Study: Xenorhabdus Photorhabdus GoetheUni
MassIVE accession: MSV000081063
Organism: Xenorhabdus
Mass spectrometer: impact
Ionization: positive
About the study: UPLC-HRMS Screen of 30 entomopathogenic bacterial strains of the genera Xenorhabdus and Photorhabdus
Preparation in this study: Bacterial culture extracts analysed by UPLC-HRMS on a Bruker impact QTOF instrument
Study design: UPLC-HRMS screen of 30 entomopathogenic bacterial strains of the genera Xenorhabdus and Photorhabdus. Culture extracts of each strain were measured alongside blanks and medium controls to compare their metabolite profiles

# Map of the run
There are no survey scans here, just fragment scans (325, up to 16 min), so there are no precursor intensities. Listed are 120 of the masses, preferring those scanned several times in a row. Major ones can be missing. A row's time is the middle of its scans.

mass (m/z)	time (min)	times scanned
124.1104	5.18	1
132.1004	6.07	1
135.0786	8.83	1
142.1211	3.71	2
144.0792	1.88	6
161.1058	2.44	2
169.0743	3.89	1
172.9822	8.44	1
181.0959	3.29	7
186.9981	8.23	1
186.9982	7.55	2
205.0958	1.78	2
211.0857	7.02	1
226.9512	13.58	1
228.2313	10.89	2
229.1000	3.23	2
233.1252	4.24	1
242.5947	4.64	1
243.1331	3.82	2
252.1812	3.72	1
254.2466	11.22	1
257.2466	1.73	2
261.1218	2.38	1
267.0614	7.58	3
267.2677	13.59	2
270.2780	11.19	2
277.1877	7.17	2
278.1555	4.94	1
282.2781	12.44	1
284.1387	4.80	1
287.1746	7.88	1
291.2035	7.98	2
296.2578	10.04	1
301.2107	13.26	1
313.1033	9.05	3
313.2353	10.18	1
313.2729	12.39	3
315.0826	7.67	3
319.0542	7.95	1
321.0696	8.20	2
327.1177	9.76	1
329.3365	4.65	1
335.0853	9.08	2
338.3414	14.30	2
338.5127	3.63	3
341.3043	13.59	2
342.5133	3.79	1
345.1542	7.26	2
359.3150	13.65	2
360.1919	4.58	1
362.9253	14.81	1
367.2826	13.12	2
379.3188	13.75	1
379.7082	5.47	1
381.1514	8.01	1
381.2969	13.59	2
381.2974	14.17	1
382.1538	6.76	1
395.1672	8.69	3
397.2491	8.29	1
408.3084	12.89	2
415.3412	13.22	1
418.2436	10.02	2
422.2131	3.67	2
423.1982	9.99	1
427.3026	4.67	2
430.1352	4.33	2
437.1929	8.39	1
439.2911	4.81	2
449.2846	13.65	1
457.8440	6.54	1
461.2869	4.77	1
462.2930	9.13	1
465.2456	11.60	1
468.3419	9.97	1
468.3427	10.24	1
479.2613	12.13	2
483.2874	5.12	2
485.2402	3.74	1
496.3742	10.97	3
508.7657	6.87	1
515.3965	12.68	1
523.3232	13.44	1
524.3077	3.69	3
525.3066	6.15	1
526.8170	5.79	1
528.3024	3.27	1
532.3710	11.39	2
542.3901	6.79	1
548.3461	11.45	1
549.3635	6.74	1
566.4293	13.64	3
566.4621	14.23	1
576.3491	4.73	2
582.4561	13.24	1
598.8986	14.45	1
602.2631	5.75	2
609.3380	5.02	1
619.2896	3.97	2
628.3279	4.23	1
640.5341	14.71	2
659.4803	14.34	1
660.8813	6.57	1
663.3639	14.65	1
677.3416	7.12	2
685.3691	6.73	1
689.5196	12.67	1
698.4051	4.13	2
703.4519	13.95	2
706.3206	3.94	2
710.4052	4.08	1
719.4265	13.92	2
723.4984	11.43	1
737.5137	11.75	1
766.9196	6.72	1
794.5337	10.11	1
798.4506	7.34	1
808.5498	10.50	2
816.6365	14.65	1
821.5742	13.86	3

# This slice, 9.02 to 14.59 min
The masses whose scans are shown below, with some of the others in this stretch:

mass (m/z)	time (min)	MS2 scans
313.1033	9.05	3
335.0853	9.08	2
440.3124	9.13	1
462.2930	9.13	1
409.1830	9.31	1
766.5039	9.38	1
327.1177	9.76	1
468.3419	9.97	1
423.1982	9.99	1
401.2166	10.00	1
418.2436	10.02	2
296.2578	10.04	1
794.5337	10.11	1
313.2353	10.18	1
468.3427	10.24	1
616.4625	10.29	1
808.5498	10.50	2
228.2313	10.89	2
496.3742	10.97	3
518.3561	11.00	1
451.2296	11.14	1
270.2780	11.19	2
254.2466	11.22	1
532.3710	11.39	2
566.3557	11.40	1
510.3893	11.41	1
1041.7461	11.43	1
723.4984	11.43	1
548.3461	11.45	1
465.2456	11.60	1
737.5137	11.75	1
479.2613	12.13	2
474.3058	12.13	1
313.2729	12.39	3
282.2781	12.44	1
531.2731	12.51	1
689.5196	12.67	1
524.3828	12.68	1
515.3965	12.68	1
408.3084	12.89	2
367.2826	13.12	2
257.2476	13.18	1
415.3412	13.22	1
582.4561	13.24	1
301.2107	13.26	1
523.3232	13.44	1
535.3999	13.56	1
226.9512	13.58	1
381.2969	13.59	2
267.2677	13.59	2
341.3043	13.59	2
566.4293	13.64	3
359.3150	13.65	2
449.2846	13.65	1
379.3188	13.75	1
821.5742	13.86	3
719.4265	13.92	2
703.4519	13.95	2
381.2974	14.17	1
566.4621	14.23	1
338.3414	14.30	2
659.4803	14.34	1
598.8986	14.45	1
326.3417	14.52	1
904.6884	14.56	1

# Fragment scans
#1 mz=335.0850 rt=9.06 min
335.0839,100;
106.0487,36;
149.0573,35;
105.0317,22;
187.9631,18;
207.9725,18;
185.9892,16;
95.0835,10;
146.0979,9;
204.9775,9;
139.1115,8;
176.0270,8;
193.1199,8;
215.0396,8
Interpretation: Tentative composition C14H20N2NaO2S2+. This ion alone may not settle the call. (p = 0.71).
Peak formulas, by exact mass:
  m/z 335.0839 C14H20N2NaO2S2+ precursor
  m/z 146.0979 C7H16NS+ loss of C7H4NNaO2S
  m/z 139.1115 C9H15O+ loss of C5H5N2NaOS2

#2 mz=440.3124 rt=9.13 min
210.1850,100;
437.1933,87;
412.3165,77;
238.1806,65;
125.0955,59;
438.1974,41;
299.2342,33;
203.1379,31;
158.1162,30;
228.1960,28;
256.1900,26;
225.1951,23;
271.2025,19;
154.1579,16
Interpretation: C23H42N3O5+; most likely C23H41N3O5 as [M+H]+. No structure assigned. (p = 0.98). Likely class: Peptidomimetics.
Peak formulas, by exact mass:
  m/z 412.3165 C22H42N3O4+ loss of CO
  m/z 299.2342 C21H31O+
  m/z 256.1900 C14H26NO3+ loss of C9H16N2O2
  m/z 238.1806 C14H24NO2+
  m/z 228.1960 C13H26NO2+
  m/z 225.1951 C13H25N2O+
  m/z 210.1850 C13H24NO+
  m/z 203.1379 C9H19N2O3+
  m/z 158.1162 C8H16NO2+
  m/z 154.1579 C10H20N+
  m/z 125.0955 C8H13O+

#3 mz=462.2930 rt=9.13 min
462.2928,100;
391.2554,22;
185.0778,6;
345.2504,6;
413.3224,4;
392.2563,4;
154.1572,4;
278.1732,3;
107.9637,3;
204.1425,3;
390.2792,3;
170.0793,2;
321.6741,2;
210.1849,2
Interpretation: Elutes with scan 2, and together they fit one molecule, C23H41N3O5, as [M+H]+ there and [M+Na]+ here. That would make the ion C23H41N3NaO5+.
Peak formulas, by exact mass:
  m/z 462.2928 C23H41N3NaO5+ precursor
  m/z 210.1849 C13H24NO+
  m/z 170.0793 C8H12NO3+
  m/z 154.1572 C10H20N+

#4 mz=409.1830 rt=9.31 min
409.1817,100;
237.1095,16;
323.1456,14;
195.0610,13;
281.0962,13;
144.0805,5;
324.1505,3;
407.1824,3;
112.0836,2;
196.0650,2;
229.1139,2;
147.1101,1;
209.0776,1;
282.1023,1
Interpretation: Fragments with one fitting formula: 147.1101 C6H15N2O2+.

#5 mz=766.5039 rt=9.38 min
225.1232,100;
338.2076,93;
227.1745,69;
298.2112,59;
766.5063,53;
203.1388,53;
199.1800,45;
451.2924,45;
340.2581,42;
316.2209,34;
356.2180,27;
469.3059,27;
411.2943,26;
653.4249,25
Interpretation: [M+H]+ of C38H67N7O9; a weak lead is CCCC(=O)NC1C(=O)NC(C)C(=O)NC(CC(C)C)C(=O)NC(CC(C)C)C(=O)NC(CC(C)C)C(=O)NC(CC(C)C)C(=O)NC(C)C(=O)OC1C or something close to it. (p = 0.52).
Structure candidates for C38H67N7O9 [M+H]+, most likely first:
  CCCC(=O)NC1C(=O)NC(C)C(=O)NC(CC(C)C)C(=O)NC(CC(C)C)C(=O)NC(CC(C)C)C(=O)NC(CC(C)C)C(=O)NC(C)C(=O)OC1C (36%)
  none of these (64%)
Peak formulas, by exact mass:
  m/z 766.5063 C38H68N7O9+ precursor
  m/z 227.1745 C12H23N2O2+
  m/z 203.1388 C9H19N2O3+
  m/z 199.1800 C11H23N2O+

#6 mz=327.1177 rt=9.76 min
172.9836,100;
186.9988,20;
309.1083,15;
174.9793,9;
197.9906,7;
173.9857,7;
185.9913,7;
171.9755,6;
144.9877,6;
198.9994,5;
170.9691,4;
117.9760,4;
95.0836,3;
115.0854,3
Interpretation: Candidate ion formulas, none certain: C11H23N2O7S+ 0.11. Precursor loses H2O to 309.1083.

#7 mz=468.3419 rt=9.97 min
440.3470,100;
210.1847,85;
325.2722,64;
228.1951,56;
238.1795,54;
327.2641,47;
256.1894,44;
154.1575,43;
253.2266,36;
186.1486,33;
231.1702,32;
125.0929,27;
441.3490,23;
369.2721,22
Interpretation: Neutral formula C25H45N3O5 ([M+H]+); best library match Xefoampeptide D, SMILES CCCCC1CC(=O)NC(CC(C)C)C(=O)NC(CC(C)C)C(=O)NC(C(C)(C)C)C(=O)O1. Stereochemistry is not determined.
Peak formulas, by exact mass:
  m/z 440.3470 C24H46N3O4+ loss of CO
  m/z 369.2721 C20H37N2O4+ loss of C5H9NO
  m/z 325.2722 C20H37O3+ loss of C5H9N3O2
  m/z 256.1894 C14H26NO3+
  m/z 253.2266 C15H29N2O+
  m/z 238.1795 C14H24NO2+
  m/z 228.1951 C13H26NO2+
  m/z 210.1847 C13H24NO+
  m/z 186.1486 C10H20NO2+
  m/z 154.1575 C10H20N+

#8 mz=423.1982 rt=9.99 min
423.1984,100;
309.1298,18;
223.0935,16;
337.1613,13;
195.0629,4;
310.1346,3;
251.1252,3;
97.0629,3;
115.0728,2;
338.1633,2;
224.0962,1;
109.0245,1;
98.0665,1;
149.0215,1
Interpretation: The ion is C20H32NaO8+. (p = 0.95).
Peak formulas, by exact mass:
  m/z 423.1984 C20H32NaO8+ precursor
  m/z 149.0215 C8H5O3+
  m/z 115.0728 C6H11O2+
  m/z 109.0245 C4H6NaO2+

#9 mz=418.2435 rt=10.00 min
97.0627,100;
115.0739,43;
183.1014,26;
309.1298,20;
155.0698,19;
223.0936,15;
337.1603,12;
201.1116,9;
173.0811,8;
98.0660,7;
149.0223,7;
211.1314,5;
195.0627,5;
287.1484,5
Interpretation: C20H36NO8+; most likely C20H32O8 as [M+NH4]+. No structure assigned. This ion alone may not settle the call. (p = 0.89).
Peak formulas, by exact mass:
  m/z 337.1603 C18H25O6+
  m/z 287.1484 C14H23O6+ loss of C6H13NO2
  m/z 223.0936 C12H15O4+
  m/z 211.1314 C12H19O3+
  m/z 201.1116 C10H17O4+
  m/z 195.0627 C10H11O4+
  m/z 183.1014 C10H15O3+
  m/z 173.0811 C8H13O4+
  m/z 155.0698 C8H11O3+
  m/z 149.0223 C8H5O3+
  m/z 115.0739 C6H11O2+
  m/z 97.0627 C6H9O+

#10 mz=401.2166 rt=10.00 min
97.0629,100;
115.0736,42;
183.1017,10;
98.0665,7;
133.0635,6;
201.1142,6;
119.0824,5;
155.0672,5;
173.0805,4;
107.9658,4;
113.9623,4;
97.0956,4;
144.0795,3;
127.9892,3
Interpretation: Appears at about the same time as scan 9, and the two masses fit one molecule, C20H32O8, as [M+NH4]+ there and [M+H]+ here. That would make the ion C20H33O8+.
Peak formulas, by exact mass:
  m/z 183.1017 C10H15O3+
  m/z 173.0805 C8H13O4+
  m/z 155.0672 C8H11O3+
  m/z 133.0635 C9H9O+
  m/z 115.0736 C6H11O2+
  m/z 97.0629 C6H9O+

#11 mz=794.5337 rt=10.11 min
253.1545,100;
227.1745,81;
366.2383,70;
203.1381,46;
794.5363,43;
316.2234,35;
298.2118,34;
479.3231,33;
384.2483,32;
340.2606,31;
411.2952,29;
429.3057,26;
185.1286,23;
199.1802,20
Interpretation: [M+H]+ of C40H71N7O9; probably Taxlllaid C, CC(C)CCC(=O)NC1C(=O)NC(C)C(=O)NC(CC(C)C)C(=O)NC(CC(C)C)C(=O)NC(CC(C)C)C(=O)NC(CC(C)C)C(=O)NC(C)C(=O)OC1C or a near isomer. (p = 0.86).
Structure candidates for C40H71N7O9 [M+H]+, most likely first:
  Taxlllaid C, CC(C)CCC(=O)NC1C(=O)NC(C)C(=O)NC(CC(C)C)C(=O)NC(CC(C)C)C(=O)NC(CC(C)C)C(=O)NC(CC(C)C)C(=O)NC(C)C(=O)OC1C (24%)
  CCC(C)CC(=O)NC1C(=O)NC(C)C(=O)NC(CC(C)C)C(=O)NC(CC(C)C)C(=O)NC(CC(C)C)C(=O)NC(CC(C)C)C(=O)NC(C)C(=O)OC1C (4%)
  none of these (72%)
Peak formulas, by exact mass:
  m/z 794.5363 C40H72N7O9+ precursor
  m/z 227.1745 C12H23N2O2+
  m/z 203.1381 C9H19N2O3+
  m/z 199.1802 C11H23N2O+
  m/z 185.1286 C9H17N2O2+

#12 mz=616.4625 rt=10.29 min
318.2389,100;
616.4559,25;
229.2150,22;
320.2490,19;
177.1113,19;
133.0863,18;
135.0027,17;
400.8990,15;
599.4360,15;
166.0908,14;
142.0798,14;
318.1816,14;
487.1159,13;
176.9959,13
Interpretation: Precursor loses NH3 to 599.4360.

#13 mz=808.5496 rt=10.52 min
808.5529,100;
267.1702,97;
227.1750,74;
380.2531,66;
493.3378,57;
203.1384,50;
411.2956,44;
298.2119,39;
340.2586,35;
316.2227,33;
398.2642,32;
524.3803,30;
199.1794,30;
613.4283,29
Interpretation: [M+H]+, C41H73N7O9, C(C(C)C)C1NC(=O)C(C)NC(=O)C(NC(=O)CCCC(C)C)C(C)OC(=O)C(C)N=C(O)C(CC(C)C)NC(=O)C(CC(C)C)NC(=O)C(CC(C)C)NC1=O, taxlllaid A [level 2] A positional isomer or stereoisomer could give the same spectrum.
Peak formulas, by exact mass:
  m/z 808.5529 C41H74N7O9+ precursor
  m/z 203.1384 C9H19N2O3+
  m/z 199.1794 C11H23N2O+

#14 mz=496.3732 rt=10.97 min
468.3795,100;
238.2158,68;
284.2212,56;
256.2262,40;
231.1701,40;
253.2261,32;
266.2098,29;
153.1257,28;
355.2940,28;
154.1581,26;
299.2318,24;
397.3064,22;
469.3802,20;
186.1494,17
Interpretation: Neutral formula C27H49N3O5 ([M+H]+); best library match Xefoampeptide B, SMILES CCCCCCCC1CC(=O)NC(CC(C)C)C(=O)NC(CC(C)C)C(=O)NC(C(C)C)C(=O)O1. Stereochemistry is not determined.
Peak formulas, by exact mass:
  m/z 468.3795 C26H50N3O4+ loss of CO
  m/z 299.2318 C16H31N2O3+ loss of C11H19NO2
  m/z 284.2212 C16H30NO3+
  m/z 266.2098 C16H28NO2+
  m/z 256.2262 C15H30NO2+
  m/z 253.2261 C15H29N2O+
  m/z 238.2158 C15H28NO+
  m/z 186.1494 C10H20NO2+
  m/z 154.1581 C10H20N+
  m/z 153.1257 C10H17O+

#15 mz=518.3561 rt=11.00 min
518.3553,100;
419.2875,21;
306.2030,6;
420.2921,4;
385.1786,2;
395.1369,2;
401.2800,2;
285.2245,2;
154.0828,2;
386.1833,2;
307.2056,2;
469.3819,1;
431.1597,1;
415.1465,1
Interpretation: Comes out with scan 14, and the two masses fit one molecule, C27H49N3O5, as [M+H]+ there and [M+Na]+ here. So this ion is probably C27H49N3NaO5+.
Peak formulas, by exact mass:
  m/z 518.3553 C27H49N3NaO5+ precursor
  m/z 401.2800 C24H37N2O3+
  m/z 285.2245 C17H30N2Na+
  m/z 154.0828 C6H13NNaO2+

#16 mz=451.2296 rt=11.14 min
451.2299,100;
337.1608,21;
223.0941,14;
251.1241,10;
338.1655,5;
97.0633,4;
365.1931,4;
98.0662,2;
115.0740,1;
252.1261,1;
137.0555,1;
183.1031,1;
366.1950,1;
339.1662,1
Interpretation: C22H36NaO8+; most likely C22H36O8 as [M+Na]+. No structure assigned. (p = 0.95).
Peak formulas, by exact mass:
  m/z 451.2299 C22H36NaO8+ precursor
  m/z 137.0555 C6H10NaO2+
  m/z 115.0740 C6H11O2+

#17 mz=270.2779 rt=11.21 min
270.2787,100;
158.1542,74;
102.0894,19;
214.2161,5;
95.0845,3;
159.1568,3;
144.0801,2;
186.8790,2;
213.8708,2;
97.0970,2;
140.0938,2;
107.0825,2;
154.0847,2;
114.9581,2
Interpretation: C17H36NO+; most likely C17H35NO as [M+H]+. No structure assigned. (p = 0.93).
Structure candidates for C17H35NO [M+H]+, most likely first:
  N-octylnonanamide, CCCCCCCCNC(=O)CCCCCCCC (14%)
  N-(2-ethylhexyl)-3,5,5-trimethylhexanamide, CCCCC(CC)CNC(=O)CC(C)CC(C)(C)C (9%)
  7-methyl-N-octyloctanamide, CCCCCCCCNC(=O)CCCCCC(C)C (6%)
  none of these (71%)
Peak formulas, by exact mass:
  m/z 270.2787 C17H36NO+ precursor
  m/z 214.2161 C13H28NO+ loss of C4H8
  m/z 158.1542 C9H20NO+ loss of C8H16
  m/z 102.0894 C5H12NO+ loss of C12H24
  m/z 95.0845 C7H11+

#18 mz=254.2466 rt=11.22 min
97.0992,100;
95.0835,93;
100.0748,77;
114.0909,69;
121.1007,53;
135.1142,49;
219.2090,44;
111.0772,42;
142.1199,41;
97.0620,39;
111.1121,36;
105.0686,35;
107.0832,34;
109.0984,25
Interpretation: The ion is C16H32NO+. (p = 1.00).
Peak formulas, by exact mass:
  m/z 219.2090 C16H27+ loss of H2O + NH3
  m/z 142.1199 C8H16NO+ loss of C8H16
  m/z 135.1142 C10H15+
  m/z 121.1007 C9H13+
  m/z 114.0909 C6H12NO+ loss of C10H20
  m/z 109.0984 C8H13+ loss of C8H19NO
  m/z 107.0832 C8H11+
  m/z 105.0686 C8H9+
  m/z 100.0748 C5H10NO+ loss of C11H22
  m/z 97.0992 C7H13+ loss of C9H19NO
  m/z 95.0835 C7H11+ loss of C9H21NO

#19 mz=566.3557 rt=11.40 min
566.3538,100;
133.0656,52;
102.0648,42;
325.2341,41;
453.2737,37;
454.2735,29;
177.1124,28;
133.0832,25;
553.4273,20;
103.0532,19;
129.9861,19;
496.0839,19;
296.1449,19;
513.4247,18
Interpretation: C31H49N3NaO5+; most likely C31H49N3O5 as [M+Na]+. No structure assigned. This ion alone may not settle the call. (p = 0.73).
Peak formulas, by exact mass:
  m/z 566.3538 C31H49N3NaO5+ precursor
  m/z 103.0532 C8H7+
  m/z 102.0648 C3H8N3O+

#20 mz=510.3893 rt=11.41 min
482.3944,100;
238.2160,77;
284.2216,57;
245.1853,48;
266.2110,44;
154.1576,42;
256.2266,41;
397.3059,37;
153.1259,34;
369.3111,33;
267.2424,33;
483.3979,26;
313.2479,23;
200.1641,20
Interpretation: C28H52N3O5+; most likely C28H51N3O5 as [M+H]+. No structure assigned. (p = 1.00).
Peak formulas, by exact mass:
  m/z 482.3944 C27H52N3O4+ loss of CO
  m/z 313.2479 C17H33N2O3+ loss of C11H19NO2
  m/z 284.2216 C16H30NO3+
  m/z 267.2424 C16H31N2O+
  m/z 266.2110 C16H28NO2+
  m/z 256.2266 C15H30NO2+
  m/z 238.2160 C15H28NO+
  m/z 200.1641 C11H22NO2+
  m/z 154.1576 C10H20N+
  m/z 153.1259 C10H17O+

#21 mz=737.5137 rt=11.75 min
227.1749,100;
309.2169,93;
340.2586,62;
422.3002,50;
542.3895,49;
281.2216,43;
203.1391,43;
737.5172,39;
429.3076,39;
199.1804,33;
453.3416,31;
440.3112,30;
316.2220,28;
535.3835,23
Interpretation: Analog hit: taxlllaid A | CC(C)CCCC(=O)NC1C(=O)NC(C)C(=O)NC(CC(C)C)C(=O)NC(CC(C)C)C(=O)NC(CC(C)C)C(=O)NC(CC(C)C)C(O)=NC(C)C(=O)OC1C | [M+H]+ | delta -71.0371 | -C3H5NO. Likely C38H68N6O8, observed as [M+H]+. The formula is firmer than the structure.
Peak formulas, by exact mass:
  m/z 737.5172 C38H69N6O8+ precursor
  m/z 535.3835 C29H51N4O5+
  m/z 422.3002 C23H40N3O4+
  m/z 199.1804 C11H23N2O+

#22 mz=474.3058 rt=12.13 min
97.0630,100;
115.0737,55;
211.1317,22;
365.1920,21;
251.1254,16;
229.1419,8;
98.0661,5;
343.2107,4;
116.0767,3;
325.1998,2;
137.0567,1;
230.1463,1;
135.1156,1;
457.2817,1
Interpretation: C24H44NO8+; most likely C24H40O8 as [M+NH4]+. No structure assigned. (p = 0.95).
Peak formulas, by exact mass:
  m/z 251.1254 C14H19O4+
  m/z 229.1419 C12H21O4+
  m/z 211.1317 C12H19O3+
  m/z 115.0737 C6H11O2+
  m/z 97.0630 C6H9O+

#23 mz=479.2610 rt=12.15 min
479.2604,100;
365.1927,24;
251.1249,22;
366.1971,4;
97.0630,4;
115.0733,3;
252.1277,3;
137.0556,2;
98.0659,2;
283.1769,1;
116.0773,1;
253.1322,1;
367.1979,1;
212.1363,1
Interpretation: Appears at about the same time as scan 22, and the two masses fit one molecule, C24H40O8, as [M+NH4]+ there and [M+Na]+ here. That would make the ion C24H40NaO8+.
Peak formulas, by exact mass:
  m/z 479.2604 C24H40NaO8+ precursor
  m/z 137.0556 C6H10NaO2+
  m/z 115.0733 C6H11O2+

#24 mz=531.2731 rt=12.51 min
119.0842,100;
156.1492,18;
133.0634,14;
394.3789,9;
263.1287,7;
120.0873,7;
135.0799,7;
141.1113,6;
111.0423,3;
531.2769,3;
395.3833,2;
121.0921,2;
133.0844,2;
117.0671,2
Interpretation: Unassigned.

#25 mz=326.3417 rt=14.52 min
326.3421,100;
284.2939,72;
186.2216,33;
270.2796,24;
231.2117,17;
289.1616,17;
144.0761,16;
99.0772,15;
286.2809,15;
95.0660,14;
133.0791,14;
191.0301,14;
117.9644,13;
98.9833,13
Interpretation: Tentative composition C21H44NO+. This scan alone may not settle the call.

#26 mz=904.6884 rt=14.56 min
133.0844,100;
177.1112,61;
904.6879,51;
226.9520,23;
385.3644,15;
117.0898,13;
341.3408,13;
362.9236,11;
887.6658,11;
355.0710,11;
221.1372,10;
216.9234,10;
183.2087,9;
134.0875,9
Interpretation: C46H98NO15+; most likely C46H94O15 as [M+NH4]+. No structure assigned. (p = 0.74).
Structure candidates for C46H94O15 [M+NH4]+, most likely first:
  CCCCCCCCCCCCCCCCCCOCCOCCOCCOCCOCCOCCOCCOCCOCCOCCOCCOCCOCCOCCO (35%)
  none of these (65%)
Peak formulas, by exact mass:
  m/z 904.6879 C46H98NO15+ precursor
  m/z 887.6658 C46H95O15+ loss of NH3
  m/z 385.3644 C24H49O3+
  m/z 341.3408 C22H45O2+
  m/z 221.1372 C10H21O5+
  m/z 183.2087 C13H27+
  m/z 177.1112 C8H17O4+
  m/z 133.0844 C6H13O3+
  m/z 117.0898 C6H13O2+

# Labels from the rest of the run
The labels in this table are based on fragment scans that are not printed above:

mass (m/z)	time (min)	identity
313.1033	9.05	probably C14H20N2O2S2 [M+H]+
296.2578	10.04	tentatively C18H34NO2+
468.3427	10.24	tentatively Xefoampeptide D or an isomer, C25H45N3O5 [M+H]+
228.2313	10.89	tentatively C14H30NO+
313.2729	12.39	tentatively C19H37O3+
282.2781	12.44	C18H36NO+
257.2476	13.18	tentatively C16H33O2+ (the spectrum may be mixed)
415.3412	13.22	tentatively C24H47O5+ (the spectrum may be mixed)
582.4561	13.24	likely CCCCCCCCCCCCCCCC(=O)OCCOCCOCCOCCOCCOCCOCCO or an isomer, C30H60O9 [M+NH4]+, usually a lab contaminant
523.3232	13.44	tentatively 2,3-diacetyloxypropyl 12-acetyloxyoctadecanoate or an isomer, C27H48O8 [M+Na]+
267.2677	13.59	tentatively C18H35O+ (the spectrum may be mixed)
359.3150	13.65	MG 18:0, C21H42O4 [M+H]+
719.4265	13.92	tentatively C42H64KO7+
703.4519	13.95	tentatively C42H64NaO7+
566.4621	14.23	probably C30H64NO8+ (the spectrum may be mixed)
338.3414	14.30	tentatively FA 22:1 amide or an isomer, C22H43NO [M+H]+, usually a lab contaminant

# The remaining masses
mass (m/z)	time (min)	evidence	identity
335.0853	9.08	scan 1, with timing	probably [M+Na]+ of the molecule that gives 313.1033 (C14H20N2O2S2)
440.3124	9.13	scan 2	probably C23H41N3O5 [M+H]+
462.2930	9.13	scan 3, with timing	probably [M+Na]+ of the molecule that gives 440.3124 (C23H41N3O5)
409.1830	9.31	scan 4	unknown
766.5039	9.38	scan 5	tentatively CCCC(=O)NC1C(=O)NC(C)C(=O)NC(CC(C)C)C(=O)NC(CC(C)C)C(=O)NC(CC(C)C)C(=O)NC(CC(C)C)C(=O)NC(C)C(=O)OC1C or an isomer, C38H67N7O9 [M+H]+
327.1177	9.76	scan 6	unknown
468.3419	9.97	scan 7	putatively Xefoampeptide D or an isomer, C25H45N3O5 [M+H]+
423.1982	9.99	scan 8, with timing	probably [M+Na]+ of the molecule that gives 401.2166 (C20H32O8)
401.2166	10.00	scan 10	probably C20H32O8 [M+H]+
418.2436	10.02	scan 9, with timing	probably [M+NH4]+ of the molecule that gives 401.2166 (C20H32O8)
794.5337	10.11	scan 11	likely Taxlllaid C or an isomer, C40H71N7O9 [M+H]+
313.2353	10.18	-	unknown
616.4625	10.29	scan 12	unknown
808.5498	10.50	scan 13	putatively taxlllaid A or an isomer, C41H73N7O9 [M+H]+
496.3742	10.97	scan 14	putatively Xefoampeptide B or an isomer, C27H49N3O5 [M+H]+
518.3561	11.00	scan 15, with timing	probably [M+Na]+ of the molecule that gives 496.3742 (putatively Xefoampeptide B or an isomer)
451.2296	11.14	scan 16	probably C22H36O8 [M+Na]+
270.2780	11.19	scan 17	probably C17H35NO [M+H]+
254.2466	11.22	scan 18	C16H32NO+
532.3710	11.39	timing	probably [M+Na]+ of the molecule that gives 510.3893 (C28H51N3O5)
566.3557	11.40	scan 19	probably C31H49N3O5 [M+Na]+
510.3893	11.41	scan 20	probably C28H51N3O5 [M+H]+
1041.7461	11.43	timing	probably [2M+Na]+ of the molecule that gives 510.3893 (C28H51N3O5)
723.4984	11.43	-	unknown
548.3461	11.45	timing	probably [M+K]+ of the molecule that gives 510.3893 (C28H51N3O5)
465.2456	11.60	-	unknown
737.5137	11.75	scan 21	probably C38H68N6O8 [M+H]+
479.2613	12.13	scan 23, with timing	probably [M+Na]+ of the molecule that gives 474.3058 (C24H40O8)
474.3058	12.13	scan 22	probably C24H40O8 [M+NH4]+
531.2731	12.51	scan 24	unknown
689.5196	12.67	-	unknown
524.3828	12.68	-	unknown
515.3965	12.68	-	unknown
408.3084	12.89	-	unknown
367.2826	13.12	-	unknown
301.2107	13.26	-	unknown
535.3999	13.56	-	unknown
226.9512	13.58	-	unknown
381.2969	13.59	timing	probably [M+Na]+ of the molecule that gives 359.3150 (MG 18:0)
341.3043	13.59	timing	probably [M+H-H2O]+ of the molecule that gives 359.3150 (MG 18:0)
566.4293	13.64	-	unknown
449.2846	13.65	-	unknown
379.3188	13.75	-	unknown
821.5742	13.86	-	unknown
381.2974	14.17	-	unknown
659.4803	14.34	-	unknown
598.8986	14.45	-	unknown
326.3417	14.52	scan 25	tentatively C21H44NO+
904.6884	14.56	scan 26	probably C46H94O15 [M+NH4]+

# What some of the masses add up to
- At 9.05 min, 2 masses probably come from one molecule, C14H20N2O2S2: 313.1033 [M+H]+ and 335.0853 [M+Na]+.
- At 9.13 min, 2 masses probably come from one molecule, C23H41N3O5: 440.3124 [M+H]+ and 462.2930 [M+Na]+.
- At 10.00 min, 3 masses probably come from one molecule, C20H32O8: 401.2166 [M+H]+, 423.1982 [M+Na]+ and 418.2436 [M+NH4]+.
- At 10.97 min, 2 masses probably come from one molecule, putatively Xefoampeptide B or an isomer (C27H49N3O5): 496.3742 [M+H]+ and 518.3561 [M+Na]+.
- At 11.41 min, 4 masses probably come from one molecule, C28H51N3O5: 510.3893 [M+H]+, 532.3710 [M+Na]+, 548.3461 [M+K]+ and 1041.7461 [2M+Na]+.
- At 12.13 min, 2 masses probably come from one molecule, C24H40O8: 474.3058 [M+NH4]+ and 479.2613 [M+Na]+.
- At 13.65 min, 3 masses probably come from one molecule, MG 18:0 (C21H42O4): 359.3150 [M+H]+, 381.2969 [M+Na]+ and 341.3043 [M+H-H2O]+.